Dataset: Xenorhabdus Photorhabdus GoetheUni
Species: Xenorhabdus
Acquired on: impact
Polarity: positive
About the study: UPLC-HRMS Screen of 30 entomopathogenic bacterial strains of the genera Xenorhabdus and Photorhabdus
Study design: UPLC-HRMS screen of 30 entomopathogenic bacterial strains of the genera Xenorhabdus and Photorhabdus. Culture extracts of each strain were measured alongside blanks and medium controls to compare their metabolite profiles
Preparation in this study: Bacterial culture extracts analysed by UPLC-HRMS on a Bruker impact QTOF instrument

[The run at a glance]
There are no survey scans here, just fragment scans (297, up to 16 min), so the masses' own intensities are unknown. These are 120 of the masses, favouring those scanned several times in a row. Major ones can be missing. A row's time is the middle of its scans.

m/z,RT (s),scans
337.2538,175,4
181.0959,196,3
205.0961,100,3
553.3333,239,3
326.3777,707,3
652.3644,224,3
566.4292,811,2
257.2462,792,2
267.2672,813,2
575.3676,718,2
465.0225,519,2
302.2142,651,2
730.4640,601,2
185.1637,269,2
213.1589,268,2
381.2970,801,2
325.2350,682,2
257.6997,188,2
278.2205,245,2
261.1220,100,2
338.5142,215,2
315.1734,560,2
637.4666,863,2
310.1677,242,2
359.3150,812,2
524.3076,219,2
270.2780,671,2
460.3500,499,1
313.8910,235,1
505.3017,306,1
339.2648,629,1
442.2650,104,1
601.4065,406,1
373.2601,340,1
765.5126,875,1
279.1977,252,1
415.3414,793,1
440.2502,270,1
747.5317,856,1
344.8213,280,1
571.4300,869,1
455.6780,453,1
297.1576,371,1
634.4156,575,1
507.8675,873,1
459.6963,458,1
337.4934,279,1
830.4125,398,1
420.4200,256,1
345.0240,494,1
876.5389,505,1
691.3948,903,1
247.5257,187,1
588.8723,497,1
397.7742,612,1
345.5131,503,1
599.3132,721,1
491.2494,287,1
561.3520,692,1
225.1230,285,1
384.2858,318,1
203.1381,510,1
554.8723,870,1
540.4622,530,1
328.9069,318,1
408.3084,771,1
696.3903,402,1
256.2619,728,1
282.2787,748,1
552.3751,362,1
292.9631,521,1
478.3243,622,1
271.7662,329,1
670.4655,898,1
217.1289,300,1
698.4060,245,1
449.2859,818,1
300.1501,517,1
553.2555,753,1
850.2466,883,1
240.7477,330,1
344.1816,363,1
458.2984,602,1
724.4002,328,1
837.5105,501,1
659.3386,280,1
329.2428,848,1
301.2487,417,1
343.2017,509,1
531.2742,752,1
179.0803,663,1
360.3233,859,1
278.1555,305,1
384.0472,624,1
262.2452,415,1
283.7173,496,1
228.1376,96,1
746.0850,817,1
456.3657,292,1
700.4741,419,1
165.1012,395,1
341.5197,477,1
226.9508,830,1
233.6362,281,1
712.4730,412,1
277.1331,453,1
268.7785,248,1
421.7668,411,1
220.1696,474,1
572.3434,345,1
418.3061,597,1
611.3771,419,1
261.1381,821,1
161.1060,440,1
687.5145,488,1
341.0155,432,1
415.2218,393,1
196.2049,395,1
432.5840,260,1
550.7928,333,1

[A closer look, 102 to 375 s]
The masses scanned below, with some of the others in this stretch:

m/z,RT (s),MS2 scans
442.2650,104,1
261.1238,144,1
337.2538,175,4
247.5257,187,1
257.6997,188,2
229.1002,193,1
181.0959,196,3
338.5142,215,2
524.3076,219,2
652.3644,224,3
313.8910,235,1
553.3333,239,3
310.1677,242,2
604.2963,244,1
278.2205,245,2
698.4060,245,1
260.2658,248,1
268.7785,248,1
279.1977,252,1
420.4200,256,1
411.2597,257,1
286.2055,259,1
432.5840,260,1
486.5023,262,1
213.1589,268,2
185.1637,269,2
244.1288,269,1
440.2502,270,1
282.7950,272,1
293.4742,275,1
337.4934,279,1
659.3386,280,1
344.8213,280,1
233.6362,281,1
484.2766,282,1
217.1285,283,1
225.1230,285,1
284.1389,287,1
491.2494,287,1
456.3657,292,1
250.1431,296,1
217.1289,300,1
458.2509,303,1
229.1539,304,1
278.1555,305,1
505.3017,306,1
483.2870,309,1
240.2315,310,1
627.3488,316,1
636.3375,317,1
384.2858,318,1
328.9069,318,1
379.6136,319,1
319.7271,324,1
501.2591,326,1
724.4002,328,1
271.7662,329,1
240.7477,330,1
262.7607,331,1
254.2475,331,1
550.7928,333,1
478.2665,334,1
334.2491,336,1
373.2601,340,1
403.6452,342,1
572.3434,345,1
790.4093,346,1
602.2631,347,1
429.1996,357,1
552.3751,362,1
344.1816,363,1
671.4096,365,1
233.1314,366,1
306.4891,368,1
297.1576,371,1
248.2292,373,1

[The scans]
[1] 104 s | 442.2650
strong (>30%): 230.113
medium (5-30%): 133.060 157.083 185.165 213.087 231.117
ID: Ion C20H36N5O6+, likely [M+H]+ of C20H35N5O6; structure open. Confidence 0.99.
Peaks:
185.165: C10H21N2O+
133.060: C4H9N2O3+
Candidates for C20H35N5O6 [M+H]+, with the chance of each:
10% CCC(C)C(N)C(=O)NC(C(=O)N1CCCC1C(=O)NC(CC(N)=O)C(=O)O)C(C)C (in silico)
7% CC(C)CC(N)C(=O)NC(C(=O)N1CCCC1C(=O)NC(CC(N)=O)C(=O)O)C(C)C (in silico)
83% not listed

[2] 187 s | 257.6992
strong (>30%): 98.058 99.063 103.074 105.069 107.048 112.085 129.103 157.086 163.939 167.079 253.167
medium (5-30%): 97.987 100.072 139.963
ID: No confident formula. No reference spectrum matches.

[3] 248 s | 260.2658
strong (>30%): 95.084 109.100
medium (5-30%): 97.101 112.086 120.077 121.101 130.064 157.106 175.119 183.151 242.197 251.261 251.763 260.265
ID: No confident formula. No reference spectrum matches.

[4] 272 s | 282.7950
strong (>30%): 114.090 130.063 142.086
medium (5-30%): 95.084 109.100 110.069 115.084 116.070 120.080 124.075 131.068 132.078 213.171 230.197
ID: No confident formula. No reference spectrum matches.

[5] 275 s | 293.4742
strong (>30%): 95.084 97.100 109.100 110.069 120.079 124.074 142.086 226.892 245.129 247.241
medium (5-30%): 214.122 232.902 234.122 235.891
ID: No confident formula. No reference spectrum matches.

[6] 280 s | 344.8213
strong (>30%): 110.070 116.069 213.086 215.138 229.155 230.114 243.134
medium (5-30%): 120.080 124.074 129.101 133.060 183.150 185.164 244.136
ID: Low-mass fragments fit 116.069 C5H10NO2+. No confident formula. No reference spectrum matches.

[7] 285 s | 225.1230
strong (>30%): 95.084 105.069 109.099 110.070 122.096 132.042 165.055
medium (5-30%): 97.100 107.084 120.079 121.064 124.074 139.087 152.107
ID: Low-mass fragments fit 97.100 C7H13+. Tentative formulas, best first: C11H17N2O3+, score 0.44. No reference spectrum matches.

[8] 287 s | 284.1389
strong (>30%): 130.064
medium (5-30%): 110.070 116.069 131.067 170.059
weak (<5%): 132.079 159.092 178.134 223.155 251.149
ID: cyclo(L-Trp-L-Pro), C16H17N3O2, [M+H]+, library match (level 2). SMILES O=C1NC(Cc2c[nH]c3ccccc23)C(=O)N2CCCC12. Class: Carboxylic acids and derivatives.
Peaks:
170.059: C11H8NO+
132.079: C9H10N+ (*Cc1c[nH]c2ccccc12)
130.064: C9H8N+ indolylmethyl (quinolinium)

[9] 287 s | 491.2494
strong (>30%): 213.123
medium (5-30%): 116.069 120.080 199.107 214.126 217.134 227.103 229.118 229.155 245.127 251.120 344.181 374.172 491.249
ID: Ion C24H35N4O7+, likely [M+H]+ of C24H34N4O7; structure open. Confidence 0.91. Class: Polypeptides. This scan alone may not settle the call.
Peaks:
491.249: C24H35N4O7+ precursor
251.120: C9H19N2O6+
229.155: C16H21O+
227.103: C15H15O2+
199.107: C9H15N2O3+
120.080: C8H10N+
116.069: C5H10NO2+
Candidates for C24H34N4O7 [M+H]+, with the chance of each:
21% CC(C)C(NC(=O)C(CCC(=O)O)NC(=O)C1CCCN1C(=O)C(N)Cc1ccccc1)C(=O)O (in silico)
79% not listed

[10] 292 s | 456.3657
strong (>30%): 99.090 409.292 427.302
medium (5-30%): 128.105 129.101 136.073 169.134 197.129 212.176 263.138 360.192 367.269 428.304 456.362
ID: Low-mass fragments fit 169.134 C9H17N2O+, 99.090 C5H11N2+. No confident formula. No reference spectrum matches.

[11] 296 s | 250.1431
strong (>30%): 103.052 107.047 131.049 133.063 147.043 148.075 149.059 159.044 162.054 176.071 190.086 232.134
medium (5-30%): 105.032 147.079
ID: Composition C14H20NO3+; not identified further. Confidence 0.99.
Peaks:
190.086: C11H12NO2+
162.054: C9H8NO2+
149.059: C9H9O2+
148.075: C9H10NO+
147.079: C10H11O+
147.043: C9H7O2+
133.063: C9H9O+
131.049: C9H7O+
107.047: C7H7O+
105.032: C7H5O+
103.052: C8H7+

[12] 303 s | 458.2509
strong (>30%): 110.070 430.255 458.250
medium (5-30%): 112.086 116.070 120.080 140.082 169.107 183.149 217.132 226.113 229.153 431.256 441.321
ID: Ion formula probably C22H32N7O4+. This scan alone may not settle the call. Confidence 0.69.
Peaks:
458.250: C22H32N7O4+ precursor
430.255: C21H32N7O3+
229.153: C11H21N2O3+
217.132: C13H17N2O+
183.149: C10H19N2O+
169.107: C7H13N4O+
120.080: C8H10N+
116.070: C5H10NO2+
112.086: C5H10N3+
110.070: C5H8N3+

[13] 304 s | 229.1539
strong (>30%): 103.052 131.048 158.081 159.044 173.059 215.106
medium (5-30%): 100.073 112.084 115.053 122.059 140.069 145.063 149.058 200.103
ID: Ion formula probably C11H21N2O3+. Possibly formed in the source. Much of the strong signal is not assigned to this ion.

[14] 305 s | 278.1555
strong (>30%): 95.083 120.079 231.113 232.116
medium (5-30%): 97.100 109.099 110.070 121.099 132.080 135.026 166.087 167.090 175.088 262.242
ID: Low-mass fragments fit 97.100 C7H13+. Tentative formulas, best first: C19H20NO+, score 0.17. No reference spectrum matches.

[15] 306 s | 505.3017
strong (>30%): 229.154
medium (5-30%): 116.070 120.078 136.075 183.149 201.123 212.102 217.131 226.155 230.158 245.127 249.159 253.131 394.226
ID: Ion formula probably C26H41N4O6+. Confidence 0.56.
Peaks:
394.226: C20H32N3O5+
253.131: C16H17N2O+
217.131: C13H17N2O+
212.102: C9H14N3O3+
201.123: C9H17N2O3+
183.149: C10H19N2O+
136.075: C8H10NO+
116.070: C5H10NO2+

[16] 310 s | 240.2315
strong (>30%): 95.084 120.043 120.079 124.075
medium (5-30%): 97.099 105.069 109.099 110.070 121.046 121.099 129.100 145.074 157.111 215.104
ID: Ion formula probably C15H30NO+. This scan alone may not settle the call.

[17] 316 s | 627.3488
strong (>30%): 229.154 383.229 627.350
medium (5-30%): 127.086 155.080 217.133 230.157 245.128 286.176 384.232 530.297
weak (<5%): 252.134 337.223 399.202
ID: [M+H]+ of C32H46N6O7; probably Isoleucine, L-prolyl-phenylalanyl-prolylglycyl-prolyl-, CCC(C)C(NC(=O)C1CCCN1C(=O)CNC(=O)C1CCCN1C(=O)C(Cc1ccccc1)NC(=O)C1CCCN1)C(=O)O or a near isomer. Confidence 0.71. Class: Polypeptides.
Peaks:
627.350: C32H47N6O7+ precursor
530.297: C27H40N5O6+
399.202: C21H27N4O4+
217.133: C13H17N2O+
155.080: C7H11N2O2+
127.086: C6H11N2O+

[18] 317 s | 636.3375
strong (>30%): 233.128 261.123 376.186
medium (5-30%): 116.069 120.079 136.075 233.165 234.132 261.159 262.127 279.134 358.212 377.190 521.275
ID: Ion C34H46N5O7+, likely [M+H]+ of C34H45N5O7; structure open. Confidence 1.00.
Peaks:
521.275: C29H37N4O5+
233.165: C14H21N2O+
136.075: C8H10NO+
120.079: C8H10N+
116.069: C5H10NO2+
Candidates for C34H45N5O7 [M+H]+, with the chance of each:
7% CCC(C)C(NC(=O)C(N)Cc1ccccc1)C(=O)N1CCCC1C(=O)NC(Cc1ccc(O)cc1)C(=O)N1CCCC1C(=O)O (in silico)
5% CC(C)CC(NC(=O)C(N)Cc1ccccc1)C(=O)N1CCCC1C(=O)NC(Cc1ccc(O)cc1)C(=O)N1CCCC1C(=O)O (in silico)
88% not listed

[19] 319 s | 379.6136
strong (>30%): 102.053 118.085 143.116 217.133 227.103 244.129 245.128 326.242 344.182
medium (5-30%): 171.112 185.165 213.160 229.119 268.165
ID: Low-mass fragments fit 118.085 C5H12NO2+, 102.053 C4H8NO2+. No confident formula. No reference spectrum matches.

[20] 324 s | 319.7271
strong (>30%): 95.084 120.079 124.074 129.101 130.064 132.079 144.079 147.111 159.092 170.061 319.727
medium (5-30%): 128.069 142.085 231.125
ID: No confident formula. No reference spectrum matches.

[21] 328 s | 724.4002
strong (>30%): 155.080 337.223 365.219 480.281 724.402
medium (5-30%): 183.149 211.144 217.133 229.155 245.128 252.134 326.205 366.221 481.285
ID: Ion C37H54N7O8+, likely [M+H]+ of C37H53N7O8; structure open. Confidence 0.97. Class: Polypeptides.
Peaks:
724.402: C37H54N7O8+ precursor
217.133: C13H17N2O+
183.149: C10H19N2O+
155.080: C7H11N2O2+
Candidates for C37H53N7O8 [M+H]+, with the chance of each:
15% CCC(C)C(NC(=O)C1CCCN1C(=O)CNC(=O)C1CCCN1C(=O)C(Cc1ccccc1)NC(=O)C1CCCN1)C(=O)N1CCCC1C(=O)O (in silico)
3% CC(C)CC(NC(=O)C1CCCN1C(=O)CNC(=O)C1CCCN1C(=O)C(Cc1ccccc1)NC(=O)C1CCCN1)C(=O)N1CCCC1C(=O)O (in silico)
82% not listed

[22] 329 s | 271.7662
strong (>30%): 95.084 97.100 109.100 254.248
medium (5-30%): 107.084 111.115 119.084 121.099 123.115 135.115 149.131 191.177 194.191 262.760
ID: No confident formula. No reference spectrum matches.

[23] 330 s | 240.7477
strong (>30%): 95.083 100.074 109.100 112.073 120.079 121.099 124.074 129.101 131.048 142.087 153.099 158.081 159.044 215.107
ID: No confident formula. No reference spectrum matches.

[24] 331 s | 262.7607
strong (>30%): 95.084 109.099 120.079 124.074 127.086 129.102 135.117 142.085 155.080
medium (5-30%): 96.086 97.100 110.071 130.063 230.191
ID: No confident formula. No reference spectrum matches.

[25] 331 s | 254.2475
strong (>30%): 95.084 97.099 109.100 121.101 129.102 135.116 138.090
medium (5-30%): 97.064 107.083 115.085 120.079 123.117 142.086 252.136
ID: Ion formula probably C16H32NO+.

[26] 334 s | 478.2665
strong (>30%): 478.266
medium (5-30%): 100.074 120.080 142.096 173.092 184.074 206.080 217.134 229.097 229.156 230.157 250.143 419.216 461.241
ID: Precursor loses NH3 to 461.241. Tentative formulas, best first: C25H40N3O4S+, score 0.12. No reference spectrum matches.

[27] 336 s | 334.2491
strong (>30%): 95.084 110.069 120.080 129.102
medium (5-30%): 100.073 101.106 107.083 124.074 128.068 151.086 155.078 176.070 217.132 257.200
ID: Low-mass fragments fit 101.106 C5H13N2+. Tentative formulas, best first: C19H32N3O2+, score 0.08. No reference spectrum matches.

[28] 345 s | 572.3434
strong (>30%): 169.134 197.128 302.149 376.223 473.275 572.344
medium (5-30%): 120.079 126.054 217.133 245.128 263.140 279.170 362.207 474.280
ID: [M+H]+ of C30H45N5O6; a weak lead is CC(C)CC(NC(=O)C(Cc1ccccc1)NC(=O)C1CCCN1C(=O)C1CCCN1C(=O)C(N)C(C)C)C(=O)O or something close to it. Confidence 0.57. Class: Polypeptides.
Peaks:
572.344: C30H46N5O6+ precursor
473.275: C25H37N4O5+
263.140: C19H19O+
217.133: C13H17N2O+
169.134: C9H17N2O+
126.054: C6H8NO2+
120.079: C8H10N+

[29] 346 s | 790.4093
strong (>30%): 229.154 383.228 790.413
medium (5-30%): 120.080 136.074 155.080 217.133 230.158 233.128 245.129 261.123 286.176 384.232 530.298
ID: [M+H]+ of C41H55N7O9; probably CCC(C)C(NC(=O)C1CCCN1C(=O)CNC(=O)C1CCCN1C(=O)C(Cc1ccccc1)NC(=O)C1CCCN1C(=O)C(N)Cc1ccc(O)cc1)C(=O)O or a near isomer. Confidence 0.72.
Peaks:
790.413: C41H56N7O9+ precursor
217.133: C13H17N2O+
155.080: C7H11N2O2+
136.074: C8H10NO+
120.080: C8H10N+

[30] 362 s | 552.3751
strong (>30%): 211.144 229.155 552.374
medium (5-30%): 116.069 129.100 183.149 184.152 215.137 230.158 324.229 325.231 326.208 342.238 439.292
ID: Ion C28H50N5O6+, likely [M+H]+ of C28H49N5O6; structure open. Confidence 0.86. Class: Carboxylic acids and derivatives.
Peaks:
552.374: C28H50N5O6+ precursor
324.229: C17H30N3O3+
215.137: C10H19N2O3+
183.149: C10H19N2O+
129.100: C6H13N2O+
116.069: C5H10NO2+
Candidates for C28H49N5O6 [M+H]+, with the chance of each:
15% CCC(C)C(N)C(=O)N1CCCC1C(=O)NC(C(=O)N1CCCC1C(=O)NC(C(=O)O)C(C)CC)C(C)CC (in silico)
5% CC(C)CC(N)C(=O)N1CCCC1C(=O)NC(CC(C)C)C(=O)N1CCCC1C(=O)NC(CC(C)C)C(=O)O
80% not listed

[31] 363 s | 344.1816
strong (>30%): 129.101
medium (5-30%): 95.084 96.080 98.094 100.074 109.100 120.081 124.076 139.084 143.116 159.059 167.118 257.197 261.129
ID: Low-mass fragments fit 98.094 C6H12N+. Tentative formulas, best first: C16H30N3OS2+, score 0.09. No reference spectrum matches.

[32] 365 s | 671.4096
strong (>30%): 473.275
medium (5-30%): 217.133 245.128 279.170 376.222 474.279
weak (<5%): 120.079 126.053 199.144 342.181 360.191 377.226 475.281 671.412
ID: [M+H]+ of C35H54N6O7; a weak lead is CC(C)CC(NC(=O)C(Cc1ccccc1)NC(=O)C1CCCN1C(=O)C1CCCN1C(=O)C(NC(=O)C(N)C(C)C)C(C)C)C(=O)O or something close to it. Confidence 0.58. Class: Polypeptides.
Peaks:
671.412: C35H55N6O7+ precursor
473.275: C25H37N4O5+
217.133: C13H17N2O+
120.079: C8H10N+

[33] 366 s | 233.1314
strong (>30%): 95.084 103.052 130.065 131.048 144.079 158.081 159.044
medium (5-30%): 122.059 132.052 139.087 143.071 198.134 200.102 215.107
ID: Low-mass fragments fit 139.087 C7H11N2O+. No confident formula. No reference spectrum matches.

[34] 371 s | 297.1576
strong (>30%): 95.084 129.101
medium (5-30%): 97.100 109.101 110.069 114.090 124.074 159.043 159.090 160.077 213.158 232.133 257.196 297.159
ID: Low-mass fragments fit 109.101 C8H13+, 97.100 C7H13+. No confident formula. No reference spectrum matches.

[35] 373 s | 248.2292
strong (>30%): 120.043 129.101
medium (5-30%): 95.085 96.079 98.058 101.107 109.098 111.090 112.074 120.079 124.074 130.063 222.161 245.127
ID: No confident formula. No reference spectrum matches.

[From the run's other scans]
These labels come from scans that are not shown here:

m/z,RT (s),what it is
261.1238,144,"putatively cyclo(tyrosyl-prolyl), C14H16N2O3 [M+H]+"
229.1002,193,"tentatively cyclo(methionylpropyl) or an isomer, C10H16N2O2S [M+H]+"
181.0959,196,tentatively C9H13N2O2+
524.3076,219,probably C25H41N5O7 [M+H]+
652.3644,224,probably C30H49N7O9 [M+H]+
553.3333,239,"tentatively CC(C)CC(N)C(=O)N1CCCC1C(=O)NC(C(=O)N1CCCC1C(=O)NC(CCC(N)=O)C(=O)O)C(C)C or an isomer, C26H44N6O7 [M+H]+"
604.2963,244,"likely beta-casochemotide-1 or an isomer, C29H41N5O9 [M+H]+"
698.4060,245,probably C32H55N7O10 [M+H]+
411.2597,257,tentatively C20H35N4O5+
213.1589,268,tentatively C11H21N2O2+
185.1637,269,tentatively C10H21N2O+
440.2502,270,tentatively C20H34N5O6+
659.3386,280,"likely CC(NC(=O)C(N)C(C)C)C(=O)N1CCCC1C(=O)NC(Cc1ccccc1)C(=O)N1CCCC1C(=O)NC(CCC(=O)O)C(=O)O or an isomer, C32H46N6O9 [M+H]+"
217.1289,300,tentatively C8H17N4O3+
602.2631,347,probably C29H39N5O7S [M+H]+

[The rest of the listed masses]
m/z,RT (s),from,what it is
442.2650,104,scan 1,probably C20H35N5O6 [M+H]+
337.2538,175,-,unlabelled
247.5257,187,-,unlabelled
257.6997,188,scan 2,unlabelled
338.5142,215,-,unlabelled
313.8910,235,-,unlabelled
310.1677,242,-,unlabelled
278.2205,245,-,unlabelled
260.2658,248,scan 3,unlabelled
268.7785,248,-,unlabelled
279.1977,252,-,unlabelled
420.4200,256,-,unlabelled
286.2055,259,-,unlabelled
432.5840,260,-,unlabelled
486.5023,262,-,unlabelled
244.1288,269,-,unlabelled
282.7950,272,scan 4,unlabelled
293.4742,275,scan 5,unlabelled
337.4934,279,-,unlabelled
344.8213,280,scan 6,unlabelled
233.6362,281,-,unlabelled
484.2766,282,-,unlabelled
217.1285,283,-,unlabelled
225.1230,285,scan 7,unlabelled
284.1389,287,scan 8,"putatively cyclo(L-Trp-L-Pro), C16H17N3O2 [M+H]+"
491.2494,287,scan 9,probably C24H34N4O7 [M+H]+
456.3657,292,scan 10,unlabelled
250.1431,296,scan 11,C14H20NO3+
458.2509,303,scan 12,tentatively C22H32N7O4+
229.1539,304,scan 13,tentatively C11H21N2O3+ (the spectrum may be mixed)
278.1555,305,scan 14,unlabelled
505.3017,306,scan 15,tentatively C26H41N4O6+
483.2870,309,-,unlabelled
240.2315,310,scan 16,tentatively C15H30NO+
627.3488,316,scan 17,"likely Isoleucine, L-prolyl-phenylalanyl-prolylglycyl-prolyl- or an isomer, C32H46N6O7 [M+H]+"
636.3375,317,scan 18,probably C34H45N5O7 [M+H]+
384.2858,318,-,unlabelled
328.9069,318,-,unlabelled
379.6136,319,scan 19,unlabelled
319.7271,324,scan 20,unlabelled
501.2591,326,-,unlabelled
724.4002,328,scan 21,probably C37H53N7O8 [M+H]+
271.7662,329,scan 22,unlabelled
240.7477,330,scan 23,unlabelled
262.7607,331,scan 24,unlabelled
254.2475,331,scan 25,tentatively C16H32NO+
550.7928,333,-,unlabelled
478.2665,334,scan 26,unlabelled
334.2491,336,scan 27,unlabelled
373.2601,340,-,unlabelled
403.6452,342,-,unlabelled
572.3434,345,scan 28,"tentatively CC(C)CC(NC(=O)C(Cc1ccccc1)NC(=O)C1CCCN1C(=O)C1CCCN1C(=O)C(N)C(C)C)C(=O)O or an isomer, C30H45N5O6 [M+H]+"
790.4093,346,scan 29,"likely CCC(C)C(NC(=O)C1CCCN1C(=O)CNC(=O)C1CCCN1C(=O)C(Cc1ccccc1)NC(=O)C1CCCN1C(=O)C(N)Cc1ccc(O)cc1)C(=O)O or an isomer, C41H55N7O9 [M+H]+"
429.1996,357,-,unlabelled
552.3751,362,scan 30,probably C28H49N5O6 [M+H]+
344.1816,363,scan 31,unlabelled
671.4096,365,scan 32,"tentatively CC(C)CC(NC(=O)C(Cc1ccccc1)NC(=O)C1CCCN1C(=O)C1CCCN1C(=O)C(NC(=O)C(N)C(C)C)C(C)C)C(=O)O or an isomer, C35H54N6O7 [M+H]+"
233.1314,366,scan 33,unlabelled
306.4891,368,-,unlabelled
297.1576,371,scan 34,unlabelled
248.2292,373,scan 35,unlabelled